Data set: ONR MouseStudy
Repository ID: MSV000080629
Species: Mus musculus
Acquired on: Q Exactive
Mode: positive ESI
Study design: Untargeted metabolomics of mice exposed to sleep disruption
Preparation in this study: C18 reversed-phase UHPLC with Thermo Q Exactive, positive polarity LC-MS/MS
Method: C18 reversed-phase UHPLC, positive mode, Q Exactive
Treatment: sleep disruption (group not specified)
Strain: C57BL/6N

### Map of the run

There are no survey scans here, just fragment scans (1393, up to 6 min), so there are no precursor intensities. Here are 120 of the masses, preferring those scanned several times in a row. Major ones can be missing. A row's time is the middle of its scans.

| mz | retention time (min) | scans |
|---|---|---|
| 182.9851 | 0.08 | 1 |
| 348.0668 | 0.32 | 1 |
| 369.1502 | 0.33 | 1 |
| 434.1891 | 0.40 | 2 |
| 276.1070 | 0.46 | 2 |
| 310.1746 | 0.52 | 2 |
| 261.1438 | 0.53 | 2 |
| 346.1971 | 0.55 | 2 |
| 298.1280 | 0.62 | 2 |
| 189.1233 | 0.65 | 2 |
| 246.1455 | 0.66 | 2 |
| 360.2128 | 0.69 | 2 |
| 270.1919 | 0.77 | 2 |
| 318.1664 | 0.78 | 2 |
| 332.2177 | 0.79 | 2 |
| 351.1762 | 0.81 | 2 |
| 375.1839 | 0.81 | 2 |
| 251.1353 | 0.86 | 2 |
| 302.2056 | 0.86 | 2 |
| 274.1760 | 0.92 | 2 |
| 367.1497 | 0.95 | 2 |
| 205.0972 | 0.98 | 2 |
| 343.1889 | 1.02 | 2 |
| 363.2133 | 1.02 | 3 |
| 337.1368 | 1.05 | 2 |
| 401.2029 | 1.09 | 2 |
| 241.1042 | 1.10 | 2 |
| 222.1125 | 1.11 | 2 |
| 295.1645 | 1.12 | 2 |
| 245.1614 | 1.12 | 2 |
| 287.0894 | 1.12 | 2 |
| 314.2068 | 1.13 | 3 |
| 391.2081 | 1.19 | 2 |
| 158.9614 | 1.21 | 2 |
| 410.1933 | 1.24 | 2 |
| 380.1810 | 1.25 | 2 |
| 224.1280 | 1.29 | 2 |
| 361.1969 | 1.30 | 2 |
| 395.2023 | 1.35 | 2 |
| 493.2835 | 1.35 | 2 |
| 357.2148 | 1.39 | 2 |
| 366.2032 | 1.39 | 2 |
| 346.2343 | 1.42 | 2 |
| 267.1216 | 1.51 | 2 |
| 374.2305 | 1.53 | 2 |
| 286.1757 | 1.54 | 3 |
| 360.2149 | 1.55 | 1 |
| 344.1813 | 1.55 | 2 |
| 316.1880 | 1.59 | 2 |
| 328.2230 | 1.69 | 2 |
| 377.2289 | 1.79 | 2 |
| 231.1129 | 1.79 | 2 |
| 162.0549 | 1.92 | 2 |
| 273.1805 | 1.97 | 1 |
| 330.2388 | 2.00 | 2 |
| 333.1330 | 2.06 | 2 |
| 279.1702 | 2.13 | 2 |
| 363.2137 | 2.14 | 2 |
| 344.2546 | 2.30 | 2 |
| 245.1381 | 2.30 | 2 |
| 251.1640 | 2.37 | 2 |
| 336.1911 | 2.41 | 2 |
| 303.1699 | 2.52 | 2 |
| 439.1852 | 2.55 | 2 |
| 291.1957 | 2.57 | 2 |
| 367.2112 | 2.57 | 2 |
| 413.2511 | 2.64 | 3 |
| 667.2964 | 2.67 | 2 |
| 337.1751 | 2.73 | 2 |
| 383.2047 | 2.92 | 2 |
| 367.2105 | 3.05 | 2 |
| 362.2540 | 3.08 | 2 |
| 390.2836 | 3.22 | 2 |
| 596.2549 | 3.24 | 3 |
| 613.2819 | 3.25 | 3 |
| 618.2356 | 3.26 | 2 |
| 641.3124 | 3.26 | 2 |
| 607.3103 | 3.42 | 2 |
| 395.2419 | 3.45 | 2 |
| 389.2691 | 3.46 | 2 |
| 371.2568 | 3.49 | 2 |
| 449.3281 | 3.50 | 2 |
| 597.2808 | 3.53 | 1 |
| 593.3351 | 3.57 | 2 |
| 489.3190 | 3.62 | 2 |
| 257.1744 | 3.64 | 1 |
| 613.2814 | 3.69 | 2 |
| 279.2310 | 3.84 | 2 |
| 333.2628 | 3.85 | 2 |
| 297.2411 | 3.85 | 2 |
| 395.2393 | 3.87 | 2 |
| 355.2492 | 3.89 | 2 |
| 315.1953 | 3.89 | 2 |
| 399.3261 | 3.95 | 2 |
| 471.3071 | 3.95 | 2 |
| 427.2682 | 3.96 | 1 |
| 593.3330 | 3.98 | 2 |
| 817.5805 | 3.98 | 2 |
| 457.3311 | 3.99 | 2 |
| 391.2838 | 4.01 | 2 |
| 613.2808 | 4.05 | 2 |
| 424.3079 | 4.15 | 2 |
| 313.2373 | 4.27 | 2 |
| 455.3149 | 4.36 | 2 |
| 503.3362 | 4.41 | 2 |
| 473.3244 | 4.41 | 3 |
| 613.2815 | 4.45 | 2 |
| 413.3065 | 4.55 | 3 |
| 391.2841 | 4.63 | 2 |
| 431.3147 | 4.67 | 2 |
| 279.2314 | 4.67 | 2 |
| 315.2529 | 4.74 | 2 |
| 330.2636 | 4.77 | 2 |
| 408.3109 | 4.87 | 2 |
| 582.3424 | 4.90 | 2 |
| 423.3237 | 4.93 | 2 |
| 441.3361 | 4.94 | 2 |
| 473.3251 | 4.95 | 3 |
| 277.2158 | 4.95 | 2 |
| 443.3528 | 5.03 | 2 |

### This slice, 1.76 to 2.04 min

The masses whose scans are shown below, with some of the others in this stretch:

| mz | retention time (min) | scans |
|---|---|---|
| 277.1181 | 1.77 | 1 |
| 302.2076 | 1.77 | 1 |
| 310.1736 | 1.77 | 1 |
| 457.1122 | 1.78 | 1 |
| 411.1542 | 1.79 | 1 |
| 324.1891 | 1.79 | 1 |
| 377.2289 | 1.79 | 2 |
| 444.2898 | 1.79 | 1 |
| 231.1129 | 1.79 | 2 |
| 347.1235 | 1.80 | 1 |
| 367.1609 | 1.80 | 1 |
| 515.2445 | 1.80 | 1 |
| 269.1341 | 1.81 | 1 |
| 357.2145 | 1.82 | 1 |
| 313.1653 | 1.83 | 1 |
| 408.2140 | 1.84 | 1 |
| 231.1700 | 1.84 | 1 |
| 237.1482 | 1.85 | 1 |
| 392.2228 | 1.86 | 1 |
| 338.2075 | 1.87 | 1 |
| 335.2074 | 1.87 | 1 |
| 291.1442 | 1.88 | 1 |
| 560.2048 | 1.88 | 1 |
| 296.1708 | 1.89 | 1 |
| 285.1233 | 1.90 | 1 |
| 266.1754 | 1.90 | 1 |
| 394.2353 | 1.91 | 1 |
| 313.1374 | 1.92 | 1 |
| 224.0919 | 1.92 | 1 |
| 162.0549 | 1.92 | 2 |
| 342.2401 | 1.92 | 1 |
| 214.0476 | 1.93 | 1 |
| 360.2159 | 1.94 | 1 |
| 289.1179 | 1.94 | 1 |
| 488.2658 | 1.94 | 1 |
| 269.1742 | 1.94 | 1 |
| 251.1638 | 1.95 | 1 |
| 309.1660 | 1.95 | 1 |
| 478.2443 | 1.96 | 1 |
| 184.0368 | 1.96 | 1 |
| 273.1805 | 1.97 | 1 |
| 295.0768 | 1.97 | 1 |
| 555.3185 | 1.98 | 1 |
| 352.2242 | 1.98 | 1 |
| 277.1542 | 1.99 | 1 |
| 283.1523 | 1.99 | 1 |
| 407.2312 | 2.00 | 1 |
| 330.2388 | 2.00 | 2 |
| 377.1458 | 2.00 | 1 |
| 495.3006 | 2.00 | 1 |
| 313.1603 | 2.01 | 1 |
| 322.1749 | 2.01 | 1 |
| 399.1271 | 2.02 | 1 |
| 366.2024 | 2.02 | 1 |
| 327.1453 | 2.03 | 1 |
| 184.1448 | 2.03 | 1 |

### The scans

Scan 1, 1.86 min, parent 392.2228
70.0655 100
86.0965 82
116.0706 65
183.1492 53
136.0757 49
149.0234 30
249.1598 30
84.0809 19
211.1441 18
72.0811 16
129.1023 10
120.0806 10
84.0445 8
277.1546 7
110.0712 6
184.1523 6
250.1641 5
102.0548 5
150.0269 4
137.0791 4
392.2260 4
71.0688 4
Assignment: By mass alone: 120.0806 C8H10N+, 116.0706 C5H10NO2+, 86.0965 C5H12N+, 84.0809 C5H10N+, 84.0445 C4H6NO+, 72.0811 C4H10N+, 70.0655 C4H8N+. Often a marker: 86.0965 (leucine or isoleucine immonium), 84.0809 (lysine or pipecolate immonium), 70.0655 (proline immonium); isomers are possible.

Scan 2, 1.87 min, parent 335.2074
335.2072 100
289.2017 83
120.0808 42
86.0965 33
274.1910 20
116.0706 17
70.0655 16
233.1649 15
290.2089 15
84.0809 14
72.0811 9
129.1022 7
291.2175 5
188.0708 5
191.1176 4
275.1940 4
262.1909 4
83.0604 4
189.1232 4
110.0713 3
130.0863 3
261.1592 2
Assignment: Ion formula probably C17H27N4O3+. This scan alone may not settle the call.
Peak assignments:
  70.0655 C4H8N+
  72.0811 C4H10N+
  83.0604 C4H7N2+
  84.0809 C5H10N+
  86.0965 C5H12N+
  116.0706 C5H10NO2+
  120.0808 C8H10N+
  129.1022 C6H13N2O+
  188.0708 C11H10NO2+
  189.1232 C8H17N2O3+
  191.1176 C11H15N2O+
  233.1649 C14H21N2O+
  262.1909 C15H24N3O+ loss of C2H3NO2
  274.1910 C16H24N3O+ loss of CH3NO2
  289.2017 C16H25N4O+ loss of CH2O2
  290.2089 C16H26N4O+•
  291.2175 C16H27N4O+ loss of CO2
  335.2072 C17H27N4O3+ (precursor)

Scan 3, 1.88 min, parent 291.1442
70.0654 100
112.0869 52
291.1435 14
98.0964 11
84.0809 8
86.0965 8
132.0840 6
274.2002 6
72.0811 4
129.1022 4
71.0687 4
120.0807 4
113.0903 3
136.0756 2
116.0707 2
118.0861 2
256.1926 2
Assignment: Ion formula probably C14H19N4O3+. The call may need more than this one scan.
Peak assignments:
  70.0654 C4H8N+
  84.0809 C5H10N+
  86.0965 C5H12N+
  98.0964 C6H12N+
  112.0869 C5H10N3+
  291.1435 C14H19N4O3+ (precursor)
Candidates for C14H18N4O3 [M+H]+, with the chance of each:
  N=C(N)NCC(O)CC(=O)NC(=O)C=Cc1ccccc1 (in silico) 0.11
  something else 0.89

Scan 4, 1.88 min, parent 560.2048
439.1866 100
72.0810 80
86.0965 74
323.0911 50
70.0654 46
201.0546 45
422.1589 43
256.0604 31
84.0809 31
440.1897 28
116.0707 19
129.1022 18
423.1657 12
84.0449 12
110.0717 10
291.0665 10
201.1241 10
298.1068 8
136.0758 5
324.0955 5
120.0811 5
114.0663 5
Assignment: By mass alone: 120.0811 C8H10N+, 116.0707 C5H10NO2+, 86.0965 C5H12N+, 84.0809 C5H10N+, 84.0449 C4H6NO+, 72.0810 C4H10N+, 70.0654 C4H8N+. Often a marker: 86.0965 (leucine or isoleucine immonium), 84.0809 (lysine or pipecolate immonium), 70.0654 (proline immonium); isomers are possible.

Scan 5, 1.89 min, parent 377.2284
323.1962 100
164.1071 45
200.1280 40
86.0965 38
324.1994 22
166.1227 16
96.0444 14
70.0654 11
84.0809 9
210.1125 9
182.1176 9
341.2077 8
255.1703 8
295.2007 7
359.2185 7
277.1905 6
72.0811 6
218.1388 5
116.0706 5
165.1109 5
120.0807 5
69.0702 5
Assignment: Likely formula C17H32N2O7 ([M+H]+, ion C17H33N2O7+). Class: Carboxylic acids and derivatives.
Peak assignments:
  69.0702 C5H9+
  70.0654 C4H8N+
  72.0811 C4H10N+
  84.0809 C5H10N+
  86.0965 C5H12N+
  96.0444 C5H6NO+
  116.0706 C5H10NO2+
  120.0807 C8H10N+
  164.1071 C10H14NO+
  166.1227 C10H16NO+
  182.1176 C10H16NO2+
  200.1280 C10H18NO3+
  218.1388 C10H20NO4+
  255.1703 C13H23N2O3+
  277.1905 C16H25N2O2+
  295.2007 C16H27N2O3+
  323.1962 C17H27N2O4+ loss of 3 H2O
  341.2077 C17H29N2O5+ loss of 2 H2O
  359.2185 C17H31N2O6+ loss of H2O

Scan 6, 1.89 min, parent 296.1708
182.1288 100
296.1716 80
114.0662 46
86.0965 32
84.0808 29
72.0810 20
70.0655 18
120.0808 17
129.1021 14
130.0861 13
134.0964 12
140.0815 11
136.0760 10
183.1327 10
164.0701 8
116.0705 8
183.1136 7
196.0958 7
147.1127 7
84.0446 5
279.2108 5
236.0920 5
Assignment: By mass alone: 147.1127 C6H15N2O2+, 116.0705 C5H10NO2+, 86.0965 C5H12N+, 84.0808 C5H10N+, 72.0810 C4H10N+, 70.0655 C4H8N+. Often a marker: 86.0965 (leucine or isoleucine immonium), 84.0808 (lysine or pipecolate immonium), 70.0655 (proline immonium); isomers are possible. Tentative formulas, best first: C13H22N5O3+, score 0.18.

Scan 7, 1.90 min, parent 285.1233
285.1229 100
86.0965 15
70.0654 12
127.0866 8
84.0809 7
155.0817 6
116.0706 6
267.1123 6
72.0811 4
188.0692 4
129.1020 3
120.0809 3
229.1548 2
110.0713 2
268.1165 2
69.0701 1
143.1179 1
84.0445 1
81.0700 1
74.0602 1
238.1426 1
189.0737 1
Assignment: The ion is C16H17N2O3+. This scan alone may not settle the call.
Peak assignments:
  69.0701 C5H9+
  70.0654 C4H8N+
  72.0811 C4H10N+
  74.0602 C3H8NO+
  81.0700 C6H9+
  84.0445 C4H6NO+
  84.0809 C5H10N+
  116.0706 C5H10NO2+
  120.0809 C8H10N+
  127.0866 C6H11N2O+
  155.0817 C7H11N2O2+
  267.1123 C16H15N2O2+ loss of H2O
  285.1229 C16H17N2O3+ (precursor)

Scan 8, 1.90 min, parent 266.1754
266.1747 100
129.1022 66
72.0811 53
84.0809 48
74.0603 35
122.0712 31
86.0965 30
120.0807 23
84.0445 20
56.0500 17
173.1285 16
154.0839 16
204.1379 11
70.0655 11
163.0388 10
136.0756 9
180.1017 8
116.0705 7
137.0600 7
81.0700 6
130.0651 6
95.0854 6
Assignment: Likely formula C15H23NO3 ([M+H]+, ion C15H24NO3+).
Peak assignments:
  56.0500 C3H6N+
  70.0655 C4H8N+
  72.0811 C4H10N+
  74.0603 C3H8NO+
  81.0700 C6H9+
  84.0445 C4H6NO+
  84.0809 C5H10N+
  86.0965 C5H12N+
  95.0854 C7H11+
  116.0705 C5H10NO2+
  120.0807 C8H10N+
  130.0651 C9H8N+
  136.0756 C8H10NO+
  137.0600 C8H9O2+
  180.1017 C10H14NO2+ loss of C5H10O
  204.1379 C13H18NO+ loss of C2H6O2
  266.1747 C15H24NO3+ (precursor)
Candidates for C15H23NO3 [M+H]+, with the chance of each:
  oxprenolol, C=CCOc1ccccc1OCC(O)CNC(C)C 0.46
  C7:0 Dopamine, CCCCCCC(=O)NCCc1ccc(O)c(O)c1 (in silico) 0.04
  something else 0.50

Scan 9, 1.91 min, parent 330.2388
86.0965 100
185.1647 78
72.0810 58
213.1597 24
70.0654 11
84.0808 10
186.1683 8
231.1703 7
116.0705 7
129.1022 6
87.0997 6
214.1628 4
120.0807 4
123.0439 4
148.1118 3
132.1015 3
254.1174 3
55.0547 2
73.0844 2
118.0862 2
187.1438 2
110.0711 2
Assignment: Likely formula C16H31N3O4 ([M+H]+, ion C16H32N3O4+).
Peak assignments:
  70.0654 C4H8N+
  72.0810 C4H10N+
  84.0808 C5H10N+
  86.0965 C5H12N+
  116.0705 C5H10NO2+
  129.1022 C6H13N2O+
  185.1647 C10H21N2O+
  213.1597 C11H21N2O2+
  231.1703 C11H23N2O3+ loss of C5H9NO
Candidates for C16H31N3O4 [M+H]+, with the chance of each:
  Leu-Val-Val, CC(C)CC(N)C(=O)NC(C(=O)NC(C(=O)O)C(C)C)C(C)C 0.11
  Ile-Val-Val, CCC(C)C(N)C(=O)NC(C(=O)NC(C(=O)O)C(C)C)C(C)C 0.05
  Val-Ile-Val, CCC(C)C(NC(=O)C(N)C(C)C)C(=O)NC(C(=O)O)C(C)C 0.05
  Val-Leu-Val, CC(C)CC(NC(=O)C(N)C(C)C)C(=O)NC(C(=O)O)C(C)C 0.03
  something else 0.76

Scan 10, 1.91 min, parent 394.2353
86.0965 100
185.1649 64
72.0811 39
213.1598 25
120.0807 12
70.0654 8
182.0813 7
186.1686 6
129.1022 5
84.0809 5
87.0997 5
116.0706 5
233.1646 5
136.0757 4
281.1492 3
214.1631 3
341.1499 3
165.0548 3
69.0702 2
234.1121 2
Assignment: Likely formula C20H31N3O5 ([M+H]+, ion C20H32N3O5+). Class: Polypeptides.
Peak assignments:
  70.0654 C4H8N+
  72.0811 C4H10N+
  84.0809 C5H10N+
  86.0965 C5H12N+
  116.0706 C5H10NO2+
  120.0807 C8H10N+
  129.1022 C6H13N2O+
  136.0757 C8H10NO+
  182.0813 C9H12NO3+
  185.1649 C10H21N2O+
  213.1598 C11H21N2O2+
  233.1646 C14H21N2O+
Candidates for C20H31N3O5 [M+H]+, with the chance of each:
  Ile-Val-Tyr, CCC(C)C(N)C(=O)NC(C(=O)NC(Cc1ccc(O)cc1)C(=O)O)C(C)C 0.06
  Val-Ile-Tyr, CCC(C)C(NC(=O)C(N)C(C)C)C(=O)NC(Cc1ccc(O)cc1)C(=O)O 0.05
  something else 0.89

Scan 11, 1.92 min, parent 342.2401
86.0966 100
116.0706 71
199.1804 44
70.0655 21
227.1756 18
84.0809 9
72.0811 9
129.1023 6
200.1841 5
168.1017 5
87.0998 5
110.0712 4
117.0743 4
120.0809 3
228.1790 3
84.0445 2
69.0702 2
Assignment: Tentatively Ile-Ile-Pro, CCC(C)C(N)C(=O)NC(C(=O)N1CCCC1C(=O)O)C(C)CC or a related isomer (C17H31N3O4, [M+H]+). Class: Carboxylic acids and derivatives.
Peak assignments:
  70.0655 C4H8N+
  72.0811 C4H10N+
  84.0809 C5H10N+
  86.0966 C5H12N+
  116.0706 C5H10NO2+
  129.1023 C6H13N2O+
  168.1017 C9H14NO2+
  199.1804 C11H23N2O+
  227.1756 C12H23N2O2+
Candidates for C17H31N3O4 [M+H]+, with the chance of each:
  Ile-Ile-Pro, CCC(C)C(N)C(=O)NC(C(=O)N1CCCC1C(=O)O)C(C)CC 0.25
  Ile-Leu-Pro, CCC(C)C(N)C(=O)NC(CC(C)C)C(=O)N1CCCC1C(=O)O 0.08
  Leu-Ile-Pro, CCC(C)C(NC(=O)C(N)CC(C)C)C(=O)N1CCCC1C(=O)O 0.05
  Leu-Leu-Pro, CC(C)CC(N)C(=O)NC(CC(C)C)C(=O)N1CCCC1C(=O)O 0.05
  something else 0.57

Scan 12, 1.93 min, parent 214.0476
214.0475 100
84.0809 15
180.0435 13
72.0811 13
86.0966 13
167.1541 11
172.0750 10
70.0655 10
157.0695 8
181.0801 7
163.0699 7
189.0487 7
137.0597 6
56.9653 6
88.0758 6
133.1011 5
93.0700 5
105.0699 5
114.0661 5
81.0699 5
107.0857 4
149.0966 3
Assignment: Ion formula probably C10H9NNaO3+. This scan alone may not settle the call.

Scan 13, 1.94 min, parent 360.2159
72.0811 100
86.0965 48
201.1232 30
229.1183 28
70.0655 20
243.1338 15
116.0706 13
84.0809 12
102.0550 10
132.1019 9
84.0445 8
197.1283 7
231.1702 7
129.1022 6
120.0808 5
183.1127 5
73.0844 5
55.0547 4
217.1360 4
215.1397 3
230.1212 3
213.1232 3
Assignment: By mass alone: 120.0808 C8H10N+, 116.0706 C5H10NO2+, 102.0550 C4H8NO2+, 86.0965 C5H12N+, 84.0809 C5H10N+, 84.0445 C4H6NO+, 72.0811 C4H10N+, 70.0655 C4H8N+. Often a marker: 86.0965 (leucine or isoleucine immonium), 70.0655 (proline immonium); isomers are possible.

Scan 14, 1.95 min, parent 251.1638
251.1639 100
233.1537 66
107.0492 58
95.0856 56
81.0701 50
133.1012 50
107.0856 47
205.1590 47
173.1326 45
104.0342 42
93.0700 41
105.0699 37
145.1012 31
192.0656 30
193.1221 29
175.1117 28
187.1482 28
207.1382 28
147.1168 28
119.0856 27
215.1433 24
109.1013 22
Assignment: Precursor loses H2O to 233.1537, 2 H2O to 215.1433, CH2O2 to 205.1590, CH2O2 + H2O to 187.1482. By mass alone: 173.1326 C13H17+, 147.1168 C11H15+, 145.1012 C11H13+, 133.1012 C10H13+, 119.0856 C9H11+, 109.1013 C8H13+, 107.0856 C8H11+, 105.0699 C8H9+, 95.0856 C7H11+, 93.0700 C7H9+, 81.0701 C6H9+.

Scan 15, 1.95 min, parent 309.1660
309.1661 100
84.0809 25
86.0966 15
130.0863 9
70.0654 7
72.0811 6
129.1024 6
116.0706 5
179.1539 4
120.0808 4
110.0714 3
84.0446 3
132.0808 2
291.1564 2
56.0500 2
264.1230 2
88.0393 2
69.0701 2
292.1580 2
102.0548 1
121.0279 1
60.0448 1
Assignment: Precursor loses C6H12O6 to 129.1024. Tentative formulas, best first: C12H25N2O7+, score 0.57. Top candidate: [M+H]+ of C12H24N2O7. If C12H25N2O7+: fragments: 291.1564 C12H23N2O6+, 179.1539 C11H19N2+, 132.0808 C9H10N+, 130.0863 C6H12NO2+, 129.1024 C6H13N2O+, 121.0279 C7H5O2+, 120.0808 C8H10N+, 116.0706 C5H10NO2+, 102.0548 C4H8NO2+, 88.0393 C3H6NO2+, 86.0966 C5H12N+, 84.0809 C5H10N+, 84.0446 C4H6NO+, 72.0811 C4H10N+, 70.0654 C4H8N+, 69.0701 C5H9+, 60.0448 C2H6NO+, 56.0500 C3H6N+.

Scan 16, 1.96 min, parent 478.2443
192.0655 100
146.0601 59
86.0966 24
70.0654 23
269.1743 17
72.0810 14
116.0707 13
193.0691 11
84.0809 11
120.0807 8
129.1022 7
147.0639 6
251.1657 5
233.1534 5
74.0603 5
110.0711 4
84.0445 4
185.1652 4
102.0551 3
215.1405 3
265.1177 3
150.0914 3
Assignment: Ion formula probably C25H36NO8+.
Peak assignments:
  70.0654 C4H8N+
  72.0810 C4H10N+
  74.0603 C3H8NO+
  84.0445 C4H6NO+
  84.0809 C5H10N+
  86.0966 C5H12N+
  116.0707 C5H10NO2+
  120.0807 C8H10N+
  146.0601 C9H8NO+
  192.0655 C10H10NO3+
  233.1534 C15H21O2+
  251.1657 C15H23O3+
  269.1743 C15H25O4+

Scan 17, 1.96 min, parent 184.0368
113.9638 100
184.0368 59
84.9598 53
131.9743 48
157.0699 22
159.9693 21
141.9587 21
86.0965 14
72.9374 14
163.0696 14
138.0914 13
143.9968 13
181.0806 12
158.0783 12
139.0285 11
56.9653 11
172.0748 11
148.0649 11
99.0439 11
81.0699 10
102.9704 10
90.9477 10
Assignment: Likely inorganic or metal-containing ion. This scan alone may not settle the call.

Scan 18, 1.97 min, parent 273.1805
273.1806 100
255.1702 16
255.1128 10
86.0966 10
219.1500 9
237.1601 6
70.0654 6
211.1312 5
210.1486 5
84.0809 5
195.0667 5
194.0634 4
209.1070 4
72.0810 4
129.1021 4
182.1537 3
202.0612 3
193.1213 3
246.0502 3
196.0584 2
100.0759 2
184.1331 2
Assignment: Ion formula probably C13H25N2O4+. This scan alone may not settle the call.
Peak assignments:
  70.0654 C4H8N+
  72.0810 C4H10N+
  84.0809 C5H10N+
  86.0966 C5H12N+
  100.0759 C5H10NO+
  129.1021 C6H13N2O+
  182.1537 C11H20NO+ loss of C2H5NO3
  184.1331 C10H18NO2+ loss of C3H7NO2
  193.1213 C12H17O2+
  210.1486 C12H20NO2+ loss of CH5NO2
  219.1500 C13H19N2O+ loss of 3 H2O
  237.1601 C13H21N2O2+ loss of 2 H2O
  255.1702 C13H23N2O3+ loss of H2O
  273.1806 C13H25N2O4+ (precursor)

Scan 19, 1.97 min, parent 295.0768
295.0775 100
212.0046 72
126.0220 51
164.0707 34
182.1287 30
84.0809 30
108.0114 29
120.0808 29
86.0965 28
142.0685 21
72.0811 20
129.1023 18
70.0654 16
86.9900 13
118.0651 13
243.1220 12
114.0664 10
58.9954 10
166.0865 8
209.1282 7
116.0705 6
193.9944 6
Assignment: Likely formula C10H18N2O4S2 ([M+H]+, ion C10H19N2O4S2+). This scan alone may not settle the call.
Peak assignments:
  58.9954 C2H3S+
  70.0654 C4H8N+
  72.0811 C4H10N+
  84.0809 C5H10N+
  86.0965 C5H12N+
  86.9900 C3H3OS+
  108.0114 C2H6NO2S+
  116.0705 C5H10NO2+
  118.0651 C8H8N+
  120.0808 C8H10N+
  126.0220 C2H8NO3S+
  129.1023 C6H13N2O+
  142.0685 C7H12NS+
  164.0707 C9H10NO2+
  166.0865 C9H12NO2+
  193.9944 C5H8NO3S2+
  212.0046 C5H10NO4S2+ loss of C5H9N
  295.0775 C10H19N2O4S2+ (precursor)
Candidates for C10H18N2O4S2 [M+H]+, with the chance of each:
  CCC(C)C1=NC(C(=O)NCCS(=O)(=O)O)CS1 0.34
  something else 0.66

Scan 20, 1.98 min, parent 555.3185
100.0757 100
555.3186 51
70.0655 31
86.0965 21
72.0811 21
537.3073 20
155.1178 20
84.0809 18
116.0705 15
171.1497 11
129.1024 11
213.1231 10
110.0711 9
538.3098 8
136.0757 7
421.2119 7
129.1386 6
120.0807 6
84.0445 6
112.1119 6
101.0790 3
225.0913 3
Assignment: Likely formula C30H42N4O6 ([M+H]+, ion C30H43N4O6+). This scan alone may not settle the call.
Peak assignments:
  70.0655 C4H8N+
  72.0811 C4H10N+
  84.0445 C4H6NO+
  84.0809 C5H10N+
  86.0965 C5H12N+
  100.0757 C5H10NO+
  110.0711 C5H8N3+
  112.1119 C7H14N+
  116.0705 C5H10NO2+
  120.0807 C8H10N+
  129.1024 C6H13N2O+
  129.1386 C7H17N2+
  136.0757 C8H10NO+
  155.1178 C8H15N2O+
  171.1497 C9H19N2O+
  213.1231 C10H17N2O3+
  421.2119 C25H29N2O4+
  537.3073 C30H41N4O5+ loss of H2O
  555.3186 C30H43N4O6+ (precursor)

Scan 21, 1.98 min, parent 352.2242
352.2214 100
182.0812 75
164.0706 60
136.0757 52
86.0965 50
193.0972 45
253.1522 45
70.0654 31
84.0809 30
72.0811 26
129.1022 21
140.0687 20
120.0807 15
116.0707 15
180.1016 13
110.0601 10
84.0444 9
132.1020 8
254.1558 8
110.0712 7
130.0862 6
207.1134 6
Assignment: By mass alone: 120.0807 C8H10N+, 116.0707 C5H10NO2+, 86.0965 C5H12N+, 84.0809 C5H10N+, 84.0444 C4H6NO+, 72.0811 C4H10N+, 70.0654 C4H8N+. Often a marker: 120.0807 (phenylalanine immonium), 86.0965 (leucine or isoleucine immonium), 84.0809 (lysine or pipecolate immonium); isomers are possible.

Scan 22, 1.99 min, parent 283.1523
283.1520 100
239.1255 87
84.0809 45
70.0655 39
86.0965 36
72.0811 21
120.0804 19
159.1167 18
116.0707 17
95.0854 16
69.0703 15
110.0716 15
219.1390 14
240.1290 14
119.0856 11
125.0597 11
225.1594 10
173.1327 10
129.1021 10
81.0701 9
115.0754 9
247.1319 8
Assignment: By mass alone: 173.1327 C13H17+, 159.1167 C12H15+, 120.0804 C8H10N+, 119.0856 C9H11+, 116.0707 C5H10NO2+, 95.0854 C7H11+, 86.0965 C5H12N+, 84.0809 C5H10N+, 81.0701 C6H9+, 72.0811 C4H10N+, 70.0655 C4H8N+, 69.0703 C5H9+. Often a marker: 120.0804 (phenylalanine immonium), 86.0965 (leucine or isoleucine immonium), 84.0809 (lysine or pipecolate immonium); isomers are possible.

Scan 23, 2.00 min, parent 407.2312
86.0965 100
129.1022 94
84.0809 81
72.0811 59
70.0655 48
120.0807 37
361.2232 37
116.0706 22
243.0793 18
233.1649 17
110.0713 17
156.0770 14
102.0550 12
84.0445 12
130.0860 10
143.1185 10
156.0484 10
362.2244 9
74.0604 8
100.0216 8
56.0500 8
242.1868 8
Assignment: By mass alone: 143.1185 C7H15N2O+, 120.0807 C8H10N+, 116.0706 C5H10NO2+, 102.0550 C4H8NO2+, 86.0965 C5H12N+, 84.0809 C5H10N+, 84.0445 C4H6NO+, 74.0604 C3H8NO+, 72.0811 C4H10N+, 70.0655 C4H8N+, 56.0500 C3H6N+. Often a marker: 120.0807 (phenylalanine immonium), 86.0965 (leucine or isoleucine immonium), 84.0809 (lysine or pipecolate immonium); isomers are possible. Tentative formulas, best first: C17H35N4O5S+, score 0.10.

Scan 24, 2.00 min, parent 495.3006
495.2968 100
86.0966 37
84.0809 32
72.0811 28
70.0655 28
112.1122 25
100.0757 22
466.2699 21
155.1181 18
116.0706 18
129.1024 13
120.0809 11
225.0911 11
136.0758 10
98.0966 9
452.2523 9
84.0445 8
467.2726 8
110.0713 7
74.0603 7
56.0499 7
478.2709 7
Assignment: Tentative formulas, best first: C33H39N2O2+, score 0.58. Top candidate: [M+H]+ of C33H38N2O2. If C33H39N2O2+: fragment formulas: 478.2709 C33H36NO2+, 225.0911 C15H13O2+, 155.1181 C8H15N2O+, 136.0758 C8H10NO+, 129.1024 C6H13N2O+, 120.0809 C8H10N+, 116.0706 C5H10NO2+, 112.1122 C7H14N+, 100.0757 C5H10NO+, 98.0966 C6H12N+, 86.0966 C5H12N+, 84.0809 C5H10N+, 84.0445 C4H6NO+, 74.0603 C3H8NO+, 72.0811 C4H10N+, 70.0655 C4H8N+, 56.0499 C3H6N+.

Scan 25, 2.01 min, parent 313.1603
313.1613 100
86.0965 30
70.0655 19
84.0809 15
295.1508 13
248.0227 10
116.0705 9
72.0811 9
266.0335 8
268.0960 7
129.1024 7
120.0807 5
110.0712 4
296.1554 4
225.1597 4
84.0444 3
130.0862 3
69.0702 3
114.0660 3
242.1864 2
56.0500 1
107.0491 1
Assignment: Precursor loses H2O to 295.1508. By mass alone: 116.0705 C5H10NO2+, 86.0965 C5H12N+, 84.0809 C5H10N+, 84.0444 C4H6NO+, 72.0811 C4H10N+, 70.0655 C4H8N+, 69.0702 C5H9+. Often a marker: 86.0965 (leucine or isoleucine immonium), 84.0809 (lysine or pipecolate immonium), 70.0655 (proline immonium); isomers are possible. Tentative formulas, best first: C11H25N2O8+, score 0.28.

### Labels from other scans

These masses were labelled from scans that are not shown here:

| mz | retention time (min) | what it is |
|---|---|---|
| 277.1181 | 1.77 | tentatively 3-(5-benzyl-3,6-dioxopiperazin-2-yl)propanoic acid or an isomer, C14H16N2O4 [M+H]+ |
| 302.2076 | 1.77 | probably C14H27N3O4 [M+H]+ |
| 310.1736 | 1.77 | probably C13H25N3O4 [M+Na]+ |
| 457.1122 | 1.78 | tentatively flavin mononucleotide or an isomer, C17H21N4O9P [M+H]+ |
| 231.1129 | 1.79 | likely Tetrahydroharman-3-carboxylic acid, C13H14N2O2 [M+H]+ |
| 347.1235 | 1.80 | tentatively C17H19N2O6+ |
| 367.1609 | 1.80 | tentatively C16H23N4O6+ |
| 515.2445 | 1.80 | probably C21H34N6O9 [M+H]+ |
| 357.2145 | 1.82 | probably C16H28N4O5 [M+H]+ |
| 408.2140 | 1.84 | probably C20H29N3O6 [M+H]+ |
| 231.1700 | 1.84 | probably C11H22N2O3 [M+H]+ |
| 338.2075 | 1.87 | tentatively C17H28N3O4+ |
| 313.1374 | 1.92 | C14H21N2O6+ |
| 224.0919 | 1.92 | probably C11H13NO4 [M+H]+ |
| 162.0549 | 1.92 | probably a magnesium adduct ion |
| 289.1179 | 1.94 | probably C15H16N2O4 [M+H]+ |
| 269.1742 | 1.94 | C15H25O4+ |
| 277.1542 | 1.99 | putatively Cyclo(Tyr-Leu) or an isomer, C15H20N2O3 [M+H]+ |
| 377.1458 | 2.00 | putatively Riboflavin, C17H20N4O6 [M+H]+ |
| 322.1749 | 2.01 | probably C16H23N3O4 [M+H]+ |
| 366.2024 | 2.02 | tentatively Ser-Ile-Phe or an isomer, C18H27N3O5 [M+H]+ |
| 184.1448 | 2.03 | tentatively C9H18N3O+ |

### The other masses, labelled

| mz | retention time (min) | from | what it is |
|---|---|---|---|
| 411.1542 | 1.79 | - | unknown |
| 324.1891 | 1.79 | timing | probably [M+Na]+ of the molecule that gives 302.2076 (C14H27N3O4) |
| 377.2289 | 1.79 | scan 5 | probably C17H32N2O7 [M+H]+ |
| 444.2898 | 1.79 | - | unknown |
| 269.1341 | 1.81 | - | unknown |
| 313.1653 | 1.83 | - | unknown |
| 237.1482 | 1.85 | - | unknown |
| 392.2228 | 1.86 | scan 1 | unknown |
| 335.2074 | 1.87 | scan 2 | tentatively C17H27N4O3+ |
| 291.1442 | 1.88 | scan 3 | tentatively C14H19N4O3+ |
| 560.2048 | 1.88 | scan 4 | unknown |
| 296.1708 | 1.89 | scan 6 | unknown |
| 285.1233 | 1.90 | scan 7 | probably C16H17N2O3+ |
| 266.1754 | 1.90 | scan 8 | probably C15H23NO3 [M+H]+ |
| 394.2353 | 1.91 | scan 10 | probably C20H31N3O5 [M+H]+ |
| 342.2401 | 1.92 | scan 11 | tentatively Ile-Ile-Pro or an isomer, C17H31N3O4 [M+H]+ |
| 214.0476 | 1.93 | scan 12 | tentatively C10H9NNaO3+ |
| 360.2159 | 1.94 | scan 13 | unknown |
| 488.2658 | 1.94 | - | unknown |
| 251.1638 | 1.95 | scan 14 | unknown |
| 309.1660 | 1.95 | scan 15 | unknown |
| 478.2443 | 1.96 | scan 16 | tentatively C25H36NO8+ |
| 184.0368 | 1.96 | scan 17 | probably an inorganic or metal-containing ion |
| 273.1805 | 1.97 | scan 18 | tentatively C13H25N2O4+ |
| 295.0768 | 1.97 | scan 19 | probably C10H18N2O4S2 [M+H]+ |
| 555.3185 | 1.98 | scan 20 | probably C30H42N4O6 [M+H]+ |
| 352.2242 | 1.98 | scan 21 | unknown |
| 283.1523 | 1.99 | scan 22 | unknown |
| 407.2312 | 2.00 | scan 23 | unknown |
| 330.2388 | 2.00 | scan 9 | probably C16H31N3O4 [M+H]+ |
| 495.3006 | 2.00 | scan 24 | unknown |
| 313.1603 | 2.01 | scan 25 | unknown |
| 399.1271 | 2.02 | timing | probably [M+Na]+ of the molecule that gives 377.1458 (putatively Riboflavin) |
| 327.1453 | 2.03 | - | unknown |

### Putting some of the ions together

- At 1.77 min, 2 masses probably come from one molecule, C14H27N3O4: 302.2076 [M+H]+ and 324.1891 [M+Na]+.
- At 2.00 min, 2 masses probably come from one molecule, putatively Riboflavin (C17H20N4O6): 377.1458 [M+H]+ and 399.1271 [M+Na]+.